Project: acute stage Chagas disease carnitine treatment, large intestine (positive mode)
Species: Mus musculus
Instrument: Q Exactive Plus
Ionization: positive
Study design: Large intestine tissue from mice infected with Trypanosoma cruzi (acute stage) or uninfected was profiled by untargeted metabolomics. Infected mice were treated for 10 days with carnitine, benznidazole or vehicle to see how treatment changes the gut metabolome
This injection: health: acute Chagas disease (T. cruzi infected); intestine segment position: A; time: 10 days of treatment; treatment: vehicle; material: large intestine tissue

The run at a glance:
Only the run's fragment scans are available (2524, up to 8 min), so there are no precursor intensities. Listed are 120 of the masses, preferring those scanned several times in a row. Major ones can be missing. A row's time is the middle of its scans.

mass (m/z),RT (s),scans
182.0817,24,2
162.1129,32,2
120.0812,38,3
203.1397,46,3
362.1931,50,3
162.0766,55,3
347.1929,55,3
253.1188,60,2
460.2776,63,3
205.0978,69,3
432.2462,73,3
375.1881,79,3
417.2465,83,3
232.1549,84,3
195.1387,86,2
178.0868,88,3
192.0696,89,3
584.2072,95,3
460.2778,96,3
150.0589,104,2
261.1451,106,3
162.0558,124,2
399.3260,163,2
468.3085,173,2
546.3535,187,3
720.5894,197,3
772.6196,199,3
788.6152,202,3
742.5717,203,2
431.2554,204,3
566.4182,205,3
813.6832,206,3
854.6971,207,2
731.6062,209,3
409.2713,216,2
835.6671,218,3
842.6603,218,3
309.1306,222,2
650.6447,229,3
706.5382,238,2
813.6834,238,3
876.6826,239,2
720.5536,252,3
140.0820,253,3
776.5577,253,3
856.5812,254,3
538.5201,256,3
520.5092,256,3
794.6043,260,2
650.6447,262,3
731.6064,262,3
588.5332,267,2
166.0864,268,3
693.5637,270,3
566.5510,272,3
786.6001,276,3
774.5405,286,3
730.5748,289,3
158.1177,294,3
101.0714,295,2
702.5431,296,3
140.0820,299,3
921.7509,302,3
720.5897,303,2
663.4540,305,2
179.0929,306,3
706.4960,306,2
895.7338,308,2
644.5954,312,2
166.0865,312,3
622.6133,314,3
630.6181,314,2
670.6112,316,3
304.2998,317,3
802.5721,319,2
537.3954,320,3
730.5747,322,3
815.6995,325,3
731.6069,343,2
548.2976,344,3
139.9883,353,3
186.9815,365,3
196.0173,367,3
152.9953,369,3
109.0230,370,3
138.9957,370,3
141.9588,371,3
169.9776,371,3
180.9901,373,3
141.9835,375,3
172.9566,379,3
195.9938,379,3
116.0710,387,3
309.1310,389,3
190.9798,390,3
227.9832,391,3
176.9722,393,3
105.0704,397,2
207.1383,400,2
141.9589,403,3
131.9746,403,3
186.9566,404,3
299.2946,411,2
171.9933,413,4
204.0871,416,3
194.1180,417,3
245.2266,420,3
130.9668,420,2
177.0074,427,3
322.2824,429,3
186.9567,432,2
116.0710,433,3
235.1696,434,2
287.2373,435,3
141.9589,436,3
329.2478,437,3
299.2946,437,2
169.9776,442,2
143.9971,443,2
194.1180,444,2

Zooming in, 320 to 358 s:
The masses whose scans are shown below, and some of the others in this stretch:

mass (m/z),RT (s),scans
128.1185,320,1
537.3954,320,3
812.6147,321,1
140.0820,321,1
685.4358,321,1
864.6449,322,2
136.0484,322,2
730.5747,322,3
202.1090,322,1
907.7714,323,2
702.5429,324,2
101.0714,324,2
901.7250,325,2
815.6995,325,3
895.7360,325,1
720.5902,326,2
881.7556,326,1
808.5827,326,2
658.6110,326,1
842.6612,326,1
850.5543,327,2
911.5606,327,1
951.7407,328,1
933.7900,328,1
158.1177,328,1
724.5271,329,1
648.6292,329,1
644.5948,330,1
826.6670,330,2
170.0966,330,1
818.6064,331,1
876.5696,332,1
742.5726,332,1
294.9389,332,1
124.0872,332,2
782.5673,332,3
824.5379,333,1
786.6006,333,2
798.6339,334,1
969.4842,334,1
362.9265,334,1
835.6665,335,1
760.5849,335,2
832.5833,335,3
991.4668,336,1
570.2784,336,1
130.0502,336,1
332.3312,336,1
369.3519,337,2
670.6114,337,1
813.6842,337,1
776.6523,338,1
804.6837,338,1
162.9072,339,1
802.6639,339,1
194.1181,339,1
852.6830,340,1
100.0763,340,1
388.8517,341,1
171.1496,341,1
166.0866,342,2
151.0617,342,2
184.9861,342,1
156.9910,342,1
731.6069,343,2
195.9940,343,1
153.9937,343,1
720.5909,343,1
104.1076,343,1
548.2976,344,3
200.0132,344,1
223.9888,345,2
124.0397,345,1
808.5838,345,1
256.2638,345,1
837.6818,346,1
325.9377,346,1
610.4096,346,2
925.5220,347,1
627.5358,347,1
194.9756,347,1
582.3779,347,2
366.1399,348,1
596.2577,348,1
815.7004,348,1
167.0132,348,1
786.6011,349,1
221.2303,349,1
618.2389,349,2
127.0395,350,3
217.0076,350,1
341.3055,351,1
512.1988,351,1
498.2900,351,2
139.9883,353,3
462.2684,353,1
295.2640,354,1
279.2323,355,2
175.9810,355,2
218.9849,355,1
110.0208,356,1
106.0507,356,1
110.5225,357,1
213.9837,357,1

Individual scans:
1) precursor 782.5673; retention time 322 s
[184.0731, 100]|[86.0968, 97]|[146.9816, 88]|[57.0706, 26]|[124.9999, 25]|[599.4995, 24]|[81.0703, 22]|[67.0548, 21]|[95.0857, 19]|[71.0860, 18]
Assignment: The ion is C42H82NNaO8P+. Likely class: Glycerophospholipids.
Assigned peaks: 57.0706 C4H9+; 67.0548 C5H7+; 71.0860 C5H11+; 81.0703 C6H9+; 86.0968 C5H12N+; 95.0857 C7H11+; 146.9816 C2H5NaO4P+

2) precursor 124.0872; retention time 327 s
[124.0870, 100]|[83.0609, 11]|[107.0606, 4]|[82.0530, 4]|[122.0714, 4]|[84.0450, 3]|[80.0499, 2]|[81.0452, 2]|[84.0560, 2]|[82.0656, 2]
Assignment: The ion is C6H10N3+. Likely class: Diazines.
Assigned peaks: 80.0499 C5H6N+ (CH4N2 lost); 81.0452 C4H5N2+ (C2H5N lost); 82.0656 C5H8N+ (CH2N2 lost); 83.0609 C4H7N2+ (C2H3N lost); 84.0560 C3H6N3+ (C3H4 lost); 107.0606 C6H7N2+ (NH3 lost); 124.0870 C6H10N3+ (precursor)

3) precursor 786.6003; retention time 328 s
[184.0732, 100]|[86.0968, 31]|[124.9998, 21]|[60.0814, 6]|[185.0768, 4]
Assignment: phosphatidylcholine; PC 36:2; C44H84NO8P; [M+H]+. Only the total of carbons and double bonds is known.
Assigned peaks: 60.0814 C3H10N+; 86.0968 C5H12N+; 124.9998 C2H6O4P+; 184.0732 C5H15NO4P+

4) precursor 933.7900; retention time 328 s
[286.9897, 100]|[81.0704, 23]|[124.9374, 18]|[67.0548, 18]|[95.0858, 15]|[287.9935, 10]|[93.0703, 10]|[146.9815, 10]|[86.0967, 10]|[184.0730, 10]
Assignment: Fragments with one fitting formula: 95.0858 C7H11+, 93.0703 C7H9+, 86.0967 C5H12N+, 81.0704 C6H9+, 67.0548 C5H7+. No confident formula. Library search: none.

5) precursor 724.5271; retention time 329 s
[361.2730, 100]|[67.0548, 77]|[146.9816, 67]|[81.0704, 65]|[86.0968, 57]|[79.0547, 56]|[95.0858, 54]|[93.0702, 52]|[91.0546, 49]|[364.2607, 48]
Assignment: The ion is C41H75NO7P+. Likely class: Glycerophospholipids.
Assigned peaks: 67.0548 C5H7+; 79.0547 C6H7+; 81.0704 C6H9+; 86.0968 C5H12N+; 91.0546 C7H7+; 93.0702 C7H9+; 95.0858 C7H11+; 361.2730 C23H37O3+; 364.2607 C18H39NO4P+

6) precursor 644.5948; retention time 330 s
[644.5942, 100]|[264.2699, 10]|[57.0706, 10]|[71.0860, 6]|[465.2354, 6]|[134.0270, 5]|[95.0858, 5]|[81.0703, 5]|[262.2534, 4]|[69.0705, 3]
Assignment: Lipid Cer 40:1;O2 (C40H79NO3, [M+Na]+); chains and positions are not fixed. Another ion of the same compound would help confirm this.
Assigned peaks: 57.0706 C4H9+; 69.0705 C5H9+; 71.0860 C5H11+; 81.0703 C6H9+; 95.0858 C7H11+; 262.2534 C18H32N+; 264.2699 C18H34N+; 644.5942 C40H79NNaO3+ (precursor)

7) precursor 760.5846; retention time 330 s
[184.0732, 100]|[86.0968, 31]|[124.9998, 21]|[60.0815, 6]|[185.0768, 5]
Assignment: Fragments are those of a phosphatidylcholine. Mass fits PC 34:1, C42H82NO8P, as [M+H]+.
Assigned peaks: 60.0815 C3H10N+; 86.0968 C5H12N+; 124.9998 C2H6O4P+; 184.0732 C5H15NO4P+

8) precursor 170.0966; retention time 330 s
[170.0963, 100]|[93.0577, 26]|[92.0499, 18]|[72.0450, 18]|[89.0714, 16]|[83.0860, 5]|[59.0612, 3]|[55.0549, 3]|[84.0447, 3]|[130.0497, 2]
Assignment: The ion is C12H12N+.
Assigned peaks: 55.0549 C4H7+; 92.0499 C6H6N+ (C6H6 lost); 93.0577 C6H7N+•; 170.0963 C12H12N+ (precursor)

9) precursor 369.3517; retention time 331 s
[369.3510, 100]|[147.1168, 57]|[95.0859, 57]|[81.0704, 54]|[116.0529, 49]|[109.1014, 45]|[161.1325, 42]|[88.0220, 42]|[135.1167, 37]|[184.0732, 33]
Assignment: Formula only (level 4): ion C27H45+; adduct uncertain.
Assigned peaks: 81.0704 C6H9+; 95.0859 C7H11+; 109.1014 C8H13+; 135.1167 C10H15+; 147.1168 C11H15+; 161.1325 C12H17+; 369.3510 C27H45+ (precursor)

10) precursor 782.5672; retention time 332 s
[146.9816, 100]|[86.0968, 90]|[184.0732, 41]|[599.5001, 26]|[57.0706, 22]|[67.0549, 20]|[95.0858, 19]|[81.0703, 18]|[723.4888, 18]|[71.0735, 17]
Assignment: Tentative composition C42H82NNaO8P+. Likely class: Glycerophospholipids.
Assigned peaks: 57.0706 C4H9+; 67.0549 C5H7+; 81.0703 C6H9+; 86.0968 C5H12N+; 95.0858 C7H11+; 146.9816 C2H5NaO4P+

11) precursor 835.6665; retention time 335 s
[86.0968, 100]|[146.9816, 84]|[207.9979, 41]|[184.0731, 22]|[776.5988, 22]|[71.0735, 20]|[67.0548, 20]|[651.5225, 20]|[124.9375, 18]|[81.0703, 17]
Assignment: Tentatively the lipid SM 42:2;O2 (C47H93N2O6P, [M+Na]+).
Assigned peaks: 67.0548 C5H7+; 81.0703 C6H9+; 86.0968 C5H12N+; 146.9816 C2H5NaO4P+; 207.9979 C3H8NNaO6P+; 776.5988 C44H84NNaO6P+ (C3H9N lost)

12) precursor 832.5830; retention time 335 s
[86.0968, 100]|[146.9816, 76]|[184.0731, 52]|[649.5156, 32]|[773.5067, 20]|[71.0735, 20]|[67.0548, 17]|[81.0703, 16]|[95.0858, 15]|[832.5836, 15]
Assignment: Tentative composition C46H84NNaO8P+. Likely class: Glycerophospholipids.
Assigned peaks: 67.0548 C5H7+; 81.0703 C6H9+; 86.0968 C5H12N+; 95.0858 C7H11+; 146.9816 C2H5NaO4P+; 773.5067 C43H75NaO8P+ (C3H9N lost); 832.5836 C46H84NNaO8P+ (precursor)

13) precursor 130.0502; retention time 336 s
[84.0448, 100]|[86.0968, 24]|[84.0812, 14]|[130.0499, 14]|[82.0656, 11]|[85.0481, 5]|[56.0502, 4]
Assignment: Likely Pyroglutamic acid, O=C1CCC(C(=O)O)N1 or a close isomer (C5H7NO3, [M+H]+). Likely class: Carboxylic acids and derivatives.
Assigned peaks: 56.0502 C3H6N+ (C2H2O3 lost); 84.0448 C4H6NO+ (CH2O2 lost); 130.0499 C5H8NO3+ (precursor)
Chance of each structure for C5H7NO3 [M+H]+: Pyroglutamic acid, O=C1CCC(C(=O)O)N1 (0.44); 4-hydroxy-2,3-dihydro-1H-pyrrole-2-carboxylic acid, O=C(O)C1CC(O)=CN1 (0.03); none of these (0.53)

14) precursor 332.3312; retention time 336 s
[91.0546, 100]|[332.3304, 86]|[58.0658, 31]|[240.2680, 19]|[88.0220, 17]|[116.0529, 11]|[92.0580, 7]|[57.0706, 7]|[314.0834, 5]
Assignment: Likely Benzyl-dimethyl-tetradecylammonium, CCCCCCCCCCCCCC[N+](C)(C)Cc1ccccc1 or a close isomer (C23H42N, [M]+). Likely class: Benzene and substituted derivatives.
Assigned peaks: 57.0706 C4H9+; 58.0658 C3H8N+; 91.0546 C7H7+; 240.2680 C16H34N+ (C7H8 lost); 332.3304 C23H42N+ (precursor)

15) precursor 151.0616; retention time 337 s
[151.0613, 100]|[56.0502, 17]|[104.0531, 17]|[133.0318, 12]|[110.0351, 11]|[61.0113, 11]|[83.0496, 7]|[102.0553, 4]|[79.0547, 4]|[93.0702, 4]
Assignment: Tentative composition C6H7N4O+.

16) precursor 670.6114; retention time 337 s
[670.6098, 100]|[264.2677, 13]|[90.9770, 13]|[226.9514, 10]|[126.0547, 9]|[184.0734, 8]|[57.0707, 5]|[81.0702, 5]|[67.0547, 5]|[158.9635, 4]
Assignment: Fragments with one fitting formula: 81.0702 C6H9+, 67.0547 C5H7+, 57.0707 C4H9+. No confident formula. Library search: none.

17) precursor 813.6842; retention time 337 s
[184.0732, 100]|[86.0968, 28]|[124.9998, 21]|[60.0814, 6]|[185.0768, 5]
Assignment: Appears at about the same time as scan 11, and together they fit one molecule, C47H93N2O6P, as [M+Na]+ there and [M+H]+ here. [M+H]+ of SM 42:2;O2, C47H93N2O6P (rule-based lipid annotation). Only the total of carbons and double bonds is known.
Assigned peaks: 60.0814 C3H10N+; 86.0968 C5H12N+; 124.9998 C2H6O4P+; 184.0732 C5H15NO4P+

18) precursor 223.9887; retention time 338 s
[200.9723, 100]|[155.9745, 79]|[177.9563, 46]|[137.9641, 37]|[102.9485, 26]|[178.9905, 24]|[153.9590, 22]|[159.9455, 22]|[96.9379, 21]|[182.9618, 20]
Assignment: Likely inorganic or metal-containing ion.

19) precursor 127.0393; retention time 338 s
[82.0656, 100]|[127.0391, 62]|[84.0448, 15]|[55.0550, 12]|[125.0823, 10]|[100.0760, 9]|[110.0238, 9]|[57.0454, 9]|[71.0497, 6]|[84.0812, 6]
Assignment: Tentative composition C6H7O3+. Some main peaks are unassigned, so the spectrum may be mixed.

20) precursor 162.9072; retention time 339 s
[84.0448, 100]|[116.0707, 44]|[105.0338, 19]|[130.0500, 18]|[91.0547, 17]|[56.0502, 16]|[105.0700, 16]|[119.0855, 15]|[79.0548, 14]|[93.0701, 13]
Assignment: No confident formula. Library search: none.

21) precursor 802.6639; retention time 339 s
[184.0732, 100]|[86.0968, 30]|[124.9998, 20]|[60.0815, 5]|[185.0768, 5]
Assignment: Tentatively the lipid PC O-38:2 (C46H90NO7P, [M+H]+). What was isolated is the M+2 isotope of that ion.

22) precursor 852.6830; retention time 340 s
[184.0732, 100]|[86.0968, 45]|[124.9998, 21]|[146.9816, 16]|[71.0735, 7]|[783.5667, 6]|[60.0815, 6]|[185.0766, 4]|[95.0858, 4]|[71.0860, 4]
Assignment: Tentatively the lipid PC O-42:4 (C50H94NO7P, [M+H]+).
Assigned peaks: 60.0815 C3H10N+; 71.0860 C5H11+; 86.0968 C5H12N+; 95.0858 C7H11+; 124.9998 C2H6O4P+; 184.0732 C5H15NO4P+

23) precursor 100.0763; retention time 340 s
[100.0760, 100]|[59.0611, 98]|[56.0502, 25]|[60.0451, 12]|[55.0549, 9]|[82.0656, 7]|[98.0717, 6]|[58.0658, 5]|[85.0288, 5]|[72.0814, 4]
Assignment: The ion is C5H10NO+.

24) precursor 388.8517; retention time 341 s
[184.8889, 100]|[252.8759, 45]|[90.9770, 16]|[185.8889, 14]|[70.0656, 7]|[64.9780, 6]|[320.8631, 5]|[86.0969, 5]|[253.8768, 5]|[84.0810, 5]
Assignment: Likely inorganic or metal-containing ion.

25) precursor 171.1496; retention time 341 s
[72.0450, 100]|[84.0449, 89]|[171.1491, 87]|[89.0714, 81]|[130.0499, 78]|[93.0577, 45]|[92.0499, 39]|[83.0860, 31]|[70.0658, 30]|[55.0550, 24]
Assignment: Tentative composition C9H19N2O+.
Assigned peaks: 55.0550 C4H7+; 70.0658 C4H8N+; 72.0450 C3H6NO+ (C6H13N lost); 83.0860 C6H11+ (C3H8N2O lost); 84.0449 C4H6NO+ (C5H13N lost); 89.0714 C3H9N2O+ (C6H10 lost); 92.0499 C6H6N+; 93.0577 C6H7N+•; 171.1491 C9H19N2O+ (precursor)

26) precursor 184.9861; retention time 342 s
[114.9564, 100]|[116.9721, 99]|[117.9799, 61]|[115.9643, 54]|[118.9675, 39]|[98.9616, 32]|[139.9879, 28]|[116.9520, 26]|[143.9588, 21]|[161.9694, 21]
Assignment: Likely inorganic or metal-containing ion.

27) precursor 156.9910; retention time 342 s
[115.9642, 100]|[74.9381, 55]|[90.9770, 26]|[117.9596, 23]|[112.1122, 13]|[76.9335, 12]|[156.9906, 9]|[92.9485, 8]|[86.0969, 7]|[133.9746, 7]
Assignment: Likely inorganic or metal-containing ion. This scan alone may not settle the call.

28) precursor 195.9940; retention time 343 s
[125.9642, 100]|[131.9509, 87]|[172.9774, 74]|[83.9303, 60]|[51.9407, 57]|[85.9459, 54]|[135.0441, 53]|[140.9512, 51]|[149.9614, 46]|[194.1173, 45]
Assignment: Likely inorganic or metal-containing ion.

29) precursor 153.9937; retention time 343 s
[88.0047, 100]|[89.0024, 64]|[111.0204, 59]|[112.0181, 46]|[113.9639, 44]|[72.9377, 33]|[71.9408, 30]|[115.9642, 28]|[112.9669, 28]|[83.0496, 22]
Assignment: No confident formula. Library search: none.

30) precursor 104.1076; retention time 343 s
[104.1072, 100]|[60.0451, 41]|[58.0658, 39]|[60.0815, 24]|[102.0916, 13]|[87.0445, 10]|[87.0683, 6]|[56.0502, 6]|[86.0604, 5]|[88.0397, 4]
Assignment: Tentative composition C5H14NO+. Possibly formed in the source.
Assigned peaks: 56.0502 C3H6N+; 58.0658 C3H8N+ (C2H6O lost); 60.0451 C2H6NO+ (C3H8 lost); 60.0815 C3H10N+ (C2H4O lost); 104.1072 C5H14NO+ (precursor)

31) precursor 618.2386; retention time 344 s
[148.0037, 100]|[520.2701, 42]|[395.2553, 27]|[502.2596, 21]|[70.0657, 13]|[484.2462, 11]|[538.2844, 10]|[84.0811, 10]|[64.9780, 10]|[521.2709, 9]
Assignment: [M+Na]+ of C26H45NO10S2; a weak lead is 3-Sulfocholyltaurine, CC(CCC(=O)NCCS(=O)(=O)O)C1CCC2C3C(O)CC4CC(OS(=O)(=O)O)CCC4(C)C3CC(O)C12C or something close to it. Likely class: Steroids and steroid derivatives.
Assigned peaks: 70.0657 C4H8N+; 84.0811 C5H10N+; 520.2701 C26H43NNaO6S+ (H2O4S lost); 538.2844 C26H45NNaO7S+ (SO3 lost)
Chance of each structure for C26H45NO10S2 [M+Na]+: 3-Sulfocholyltaurine, CC(CCC(=O)NCCS(=O)(=O)O)C1CCC2C3C(O)CC4CC(OS(=O)(=O)O)CCC4(C)C3CC(O)C12C (0.13); CC(CCC(=O)NCCS(=O)(=O)O)C1CCC2C3C(OS(=O)(=O)O)CC4CC(O)CCC4(C)C3CC(O)C12C (0.09); CC(CCC(=O)NCCS(=O)(=O)O)C1CCC2C3C(OS(=O)(=O)O)C(O)C4CC(O)CCC4(C)C3CCC12C (0.07); none of these (0.71)

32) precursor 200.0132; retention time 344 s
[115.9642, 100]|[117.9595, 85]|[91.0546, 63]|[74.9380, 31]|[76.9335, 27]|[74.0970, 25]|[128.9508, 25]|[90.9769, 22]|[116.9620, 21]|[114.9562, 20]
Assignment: Likely inorganic or metal-containing ion.

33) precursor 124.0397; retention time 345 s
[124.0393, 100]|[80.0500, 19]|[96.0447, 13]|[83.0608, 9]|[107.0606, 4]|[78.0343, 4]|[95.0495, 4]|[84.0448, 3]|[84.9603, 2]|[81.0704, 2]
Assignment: [M+H]+ of C6H5NO2; a weak lead is nicotinic acid, O=C(O)c1cccnc1 or something close to it. Likely class: Pyridines and derivatives.
Assigned peaks: 78.0343 C5H4N+ (CH2O2 lost); 80.0500 C5H6N+ (CO2 lost); 96.0447 C5H6NO+ (CO lost); 124.0393 C6H6NO2+ (precursor)
Chance of each structure for C6H5NO2 [M+H]+: nicotinic acid, O=C(O)c1cccnc1 (0.44); none of these (0.56)

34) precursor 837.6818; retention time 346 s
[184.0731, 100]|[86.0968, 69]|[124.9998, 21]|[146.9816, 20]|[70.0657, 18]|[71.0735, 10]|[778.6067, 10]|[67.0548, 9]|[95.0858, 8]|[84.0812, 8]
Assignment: Fragments with one fitting formula: 95.0858 C7H11+, 86.0968 C5H12N+, 84.0812 C5H10N+, 70.0657 C4H8N+, 67.0548 C5H7+. No confident formula. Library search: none.

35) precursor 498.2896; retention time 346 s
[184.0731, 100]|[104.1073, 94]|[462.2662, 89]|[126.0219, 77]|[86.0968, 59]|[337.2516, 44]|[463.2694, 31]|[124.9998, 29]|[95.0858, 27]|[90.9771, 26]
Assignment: Fragments with one fitting formula: 104.1073 C5H14NO+, 95.0858 C7H11+, 86.0968 C5H12N+. No confident formula. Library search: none.

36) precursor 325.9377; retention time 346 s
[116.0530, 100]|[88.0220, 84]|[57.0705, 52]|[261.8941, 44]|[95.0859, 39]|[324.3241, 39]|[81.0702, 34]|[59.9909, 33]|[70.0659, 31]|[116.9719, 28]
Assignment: Likely inorganic or metal-containing ion. This scan alone may not settle the call.

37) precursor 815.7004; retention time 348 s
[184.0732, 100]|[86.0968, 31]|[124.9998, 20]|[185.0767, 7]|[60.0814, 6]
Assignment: Lipid: SM 42:1;O2 (C47H95N2O6P, [M+H]+). Sum composition; the individual chains are not resolved.
Assigned peaks: 60.0814 C3H10N+; 86.0968 C5H12N+; 124.9998 C2H6O4P+; 184.0732 C5H15NO4P+

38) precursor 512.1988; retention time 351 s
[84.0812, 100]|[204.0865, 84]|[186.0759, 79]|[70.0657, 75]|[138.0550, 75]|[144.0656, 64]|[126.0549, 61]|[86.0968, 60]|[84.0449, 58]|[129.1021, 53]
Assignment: The ion is C20H34NO14+. Likely class: Organooxygen compounds.
Assigned peaks: 70.0657 C4H8N+; 84.0449 C4H6NO+; 84.0812 C5H10N+; 86.0968 C5H12N+; 126.0549 C6H8NO2+; 138.0550 C7H8NO2+; 144.0656 C6H10NO3+; 186.0759 C8H12NO4+; 204.0865 C8H14NO5+

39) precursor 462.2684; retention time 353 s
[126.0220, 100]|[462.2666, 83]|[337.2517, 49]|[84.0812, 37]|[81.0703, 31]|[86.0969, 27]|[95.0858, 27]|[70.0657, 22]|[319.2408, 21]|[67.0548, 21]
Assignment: Tentative composition C26H40NO4S+.
Assigned peaks: 67.0548 C5H7+; 70.0657 C4H8N+; 81.0703 C6H9+; 84.0812 C5H10N+; 86.0969 C5H12N+; 95.0858 C7H11+; 126.0220 C2H8NO3S+; 319.2408 C24H31+; 337.2517 C24H33O+; 462.2666 C26H40NO4S+ (precursor)

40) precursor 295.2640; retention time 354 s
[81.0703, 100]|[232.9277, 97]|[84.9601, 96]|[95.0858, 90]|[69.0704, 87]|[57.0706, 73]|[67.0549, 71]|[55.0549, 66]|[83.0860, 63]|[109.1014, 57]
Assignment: Fragments with one fitting formula: 109.1014 C8H13+, 95.0858 C7H11+, 83.0860 C6H11+, 81.0703 C6H9+, 69.0704 C5H9+, 67.0549 C5H7+, 57.0706 C4H9+, 55.0549 C4H7+. No confident formula. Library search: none.

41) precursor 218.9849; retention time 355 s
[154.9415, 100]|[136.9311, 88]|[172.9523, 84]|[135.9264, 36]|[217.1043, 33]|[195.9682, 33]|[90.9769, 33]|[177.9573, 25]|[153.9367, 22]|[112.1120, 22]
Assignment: Likely inorganic or metal-containing ion. This scan alone may not settle the call.

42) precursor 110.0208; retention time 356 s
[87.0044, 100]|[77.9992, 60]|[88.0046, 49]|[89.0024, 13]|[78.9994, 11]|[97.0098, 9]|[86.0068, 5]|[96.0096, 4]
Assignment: Likely inorganic or metal-containing ion. This scan alone may not settle the call.

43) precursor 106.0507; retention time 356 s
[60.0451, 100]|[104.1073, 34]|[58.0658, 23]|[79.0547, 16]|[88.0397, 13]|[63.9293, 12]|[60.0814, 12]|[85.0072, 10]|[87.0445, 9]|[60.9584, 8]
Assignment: [M+H]+ of C3H7NO3; best candidate, uncertain: SERINE, NC(CO)C(=O)O.
Assigned peaks: 60.0451 C2H6NO+ (CH2O2 lost); 88.0397 C3H6NO2+ (H2O lost)
Chance of each structure for C3H7NO3 [M+H]+: SERINE, NC(CO)C(=O)O (0.60); none of these (0.40)

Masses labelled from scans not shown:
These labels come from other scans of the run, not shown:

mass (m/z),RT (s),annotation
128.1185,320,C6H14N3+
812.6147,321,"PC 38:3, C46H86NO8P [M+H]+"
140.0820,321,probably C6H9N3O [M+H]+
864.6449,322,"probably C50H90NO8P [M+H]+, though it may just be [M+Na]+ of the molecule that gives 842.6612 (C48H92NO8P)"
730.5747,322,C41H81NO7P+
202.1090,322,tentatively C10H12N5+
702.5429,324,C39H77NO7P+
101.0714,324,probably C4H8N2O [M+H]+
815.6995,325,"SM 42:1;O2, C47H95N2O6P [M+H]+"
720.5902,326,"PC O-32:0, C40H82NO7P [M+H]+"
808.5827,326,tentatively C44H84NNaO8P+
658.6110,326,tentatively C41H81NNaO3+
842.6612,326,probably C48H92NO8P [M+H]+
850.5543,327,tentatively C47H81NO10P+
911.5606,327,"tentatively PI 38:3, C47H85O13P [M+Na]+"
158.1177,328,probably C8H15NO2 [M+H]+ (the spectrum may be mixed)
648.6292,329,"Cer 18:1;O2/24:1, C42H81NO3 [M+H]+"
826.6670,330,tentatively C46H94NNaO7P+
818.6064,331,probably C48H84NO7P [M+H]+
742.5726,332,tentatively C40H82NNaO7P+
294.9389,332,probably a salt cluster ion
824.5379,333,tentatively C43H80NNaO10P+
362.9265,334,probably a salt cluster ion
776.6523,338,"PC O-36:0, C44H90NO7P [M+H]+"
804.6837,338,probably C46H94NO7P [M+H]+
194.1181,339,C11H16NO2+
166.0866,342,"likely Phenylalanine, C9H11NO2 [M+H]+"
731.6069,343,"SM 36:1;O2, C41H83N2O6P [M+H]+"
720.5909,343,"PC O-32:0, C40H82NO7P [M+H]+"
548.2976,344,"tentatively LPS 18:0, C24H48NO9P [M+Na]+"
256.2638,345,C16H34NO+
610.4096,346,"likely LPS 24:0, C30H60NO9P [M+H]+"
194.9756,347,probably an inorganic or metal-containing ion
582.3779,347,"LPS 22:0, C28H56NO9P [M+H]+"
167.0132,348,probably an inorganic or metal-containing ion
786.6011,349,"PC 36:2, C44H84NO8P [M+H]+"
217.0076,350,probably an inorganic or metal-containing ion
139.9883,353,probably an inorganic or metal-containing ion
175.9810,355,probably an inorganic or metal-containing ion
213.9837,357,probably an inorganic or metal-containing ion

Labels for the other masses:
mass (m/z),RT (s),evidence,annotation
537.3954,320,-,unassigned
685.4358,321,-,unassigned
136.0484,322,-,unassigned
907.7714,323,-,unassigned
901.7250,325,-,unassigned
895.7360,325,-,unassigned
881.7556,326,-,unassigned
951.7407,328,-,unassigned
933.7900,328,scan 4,unassigned
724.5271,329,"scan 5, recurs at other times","C41H75NO7P+ (perhaps background, or a peak's tail)"
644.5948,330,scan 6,"likely Cer 40:1;O2, C40H79NO3 [M+Na]+"
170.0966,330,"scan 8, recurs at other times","C12H12N+ (perhaps background, or a peak's tail)"
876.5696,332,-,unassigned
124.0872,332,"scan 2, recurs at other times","C6H10N3+ (perhaps background, or a peak's tail)"
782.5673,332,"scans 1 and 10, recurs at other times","C42H82NNaO8P+ (perhaps background, or a peak's tail)"
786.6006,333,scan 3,"PC 36:2, C44H84NO8P [M+H]+"
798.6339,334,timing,probably [M+Na]+ of the molecule that gives 776.6523 (PC O-36:0)
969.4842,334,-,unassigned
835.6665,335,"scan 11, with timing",probably [M+Na]+ of the molecule that gives 813.6842 (SM 42:2;O2)
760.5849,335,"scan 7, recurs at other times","PC 34:1, C42H82NO8P [M+H]+ (perhaps background, or a peak's tail)"
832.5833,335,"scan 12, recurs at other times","tentatively C46H84NNaO8P+ (perhaps background, or a peak's tail)"
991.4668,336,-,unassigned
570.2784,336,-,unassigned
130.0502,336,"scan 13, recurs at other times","likely Pyroglutamic acid or an isomer, C5H7NO3 [M+H]+ (perhaps background, or a peak's tail)"
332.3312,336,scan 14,"likely Benzyl-dimethyl-tetradecylammonium or an isomer, C23H42N [M]+, usually a lab contaminant"
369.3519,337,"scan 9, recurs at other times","C27H45+ (perhaps background, or a peak's tail)"
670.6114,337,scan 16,unassigned
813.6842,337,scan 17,"SM 42:2;O2, C47H93N2O6P [M+H]+"
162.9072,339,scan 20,unassigned
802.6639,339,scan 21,perhaps an isotope peak of C46H91NO7P+
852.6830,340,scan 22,"tentatively PC O-42:4, C50H94NO7P [M+H]+"
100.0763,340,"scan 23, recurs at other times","probably C5H10NO+ (perhaps background, or a peak's tail)"
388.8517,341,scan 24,probably an inorganic or metal-containing ion
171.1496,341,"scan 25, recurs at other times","tentatively C9H19N2O+ (perhaps background, or a peak's tail)"
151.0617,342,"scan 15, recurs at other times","tentatively C6H7N4O+ (perhaps background, or a peak's tail)"
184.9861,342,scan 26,probably an inorganic or metal-containing ion
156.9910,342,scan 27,probably an inorganic or metal-containing ion
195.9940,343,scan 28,probably an inorganic or metal-containing ion
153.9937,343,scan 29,unassigned
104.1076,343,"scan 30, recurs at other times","tentatively C5H14NO+ (perhaps background, or a peak's tail)"
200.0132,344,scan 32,probably an inorganic or metal-containing ion
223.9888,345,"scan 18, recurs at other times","probably an inorganic or metal-containing ion (perhaps background, or a peak's tail)"
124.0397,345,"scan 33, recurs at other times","tentatively nicotinic acid or an isomer, C6H5NO2 [M+H]+ (perhaps background, or a peak's tail)"
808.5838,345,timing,probably [M+Na]+ of the molecule that gives 786.6011 (PC 36:2)
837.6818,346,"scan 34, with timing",probably [M+Na]+ of the molecule that gives 815.7004 (SM 42:1;O2)
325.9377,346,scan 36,probably an inorganic or metal-containing ion
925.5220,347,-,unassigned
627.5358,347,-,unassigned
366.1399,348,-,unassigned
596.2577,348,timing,probably [M+H]+ of the molecule that gives 618.2389 (tentatively 3-Sulfocholyltaurine or an isomer)
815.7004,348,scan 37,"SM 42:1;O2, C47H95N2O6P [M+H]+"
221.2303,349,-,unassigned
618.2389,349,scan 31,"tentatively 3-Sulfocholyltaurine or an isomer, C26H45NO10S2 [M+Na]+"
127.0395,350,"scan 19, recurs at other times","tentatively C6H7O3+ (the spectrum may be mixed) (perhaps background, or a peak's tail)"
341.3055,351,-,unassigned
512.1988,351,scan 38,C20H34NO14+
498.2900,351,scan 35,unassigned
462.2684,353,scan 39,tentatively C26H40NO4S+
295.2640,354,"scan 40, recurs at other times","unassigned (perhaps background, or a peak's tail)"
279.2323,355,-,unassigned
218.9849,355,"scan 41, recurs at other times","probably an inorganic or metal-containing ion (perhaps background, or a peak's tail)"
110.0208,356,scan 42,probably an inorganic or metal-containing ion
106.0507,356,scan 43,"tentatively SERINE, C3H7NO3 [M+H]+"
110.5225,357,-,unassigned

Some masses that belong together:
- At 337 s, 2 masses probably come from one molecule, SM 42:2;O2 (C47H93N2O6P): 813.6842 [M+H]+ and 835.6665 [M+Na]+.
- At 338 s, 2 masses probably come from one molecule, PC O-36:0 (C44H90NO7P): 776.6523 [M+H]+ and 798.6339 [M+Na]+.
- At 348 s, 2 masses probably come from one molecule, SM 42:1;O2 (C47H95N2O6P): 815.7004 [M+H]+ and 837.6818 [M+Na]+.
- At 349 s, 2 masses probably come from one molecule, PC 36:2 (C44H84NO8P): 786.6011 [M+H]+ and 808.5838 [M+Na]+.
- At 349 s, 2 masses probably come from one molecule, tentatively 3-Sulfocholyltaurine or an isomer (C26H45NO10S2): 618.2389 [M+Na]+ and 596.2577 [M+H]+.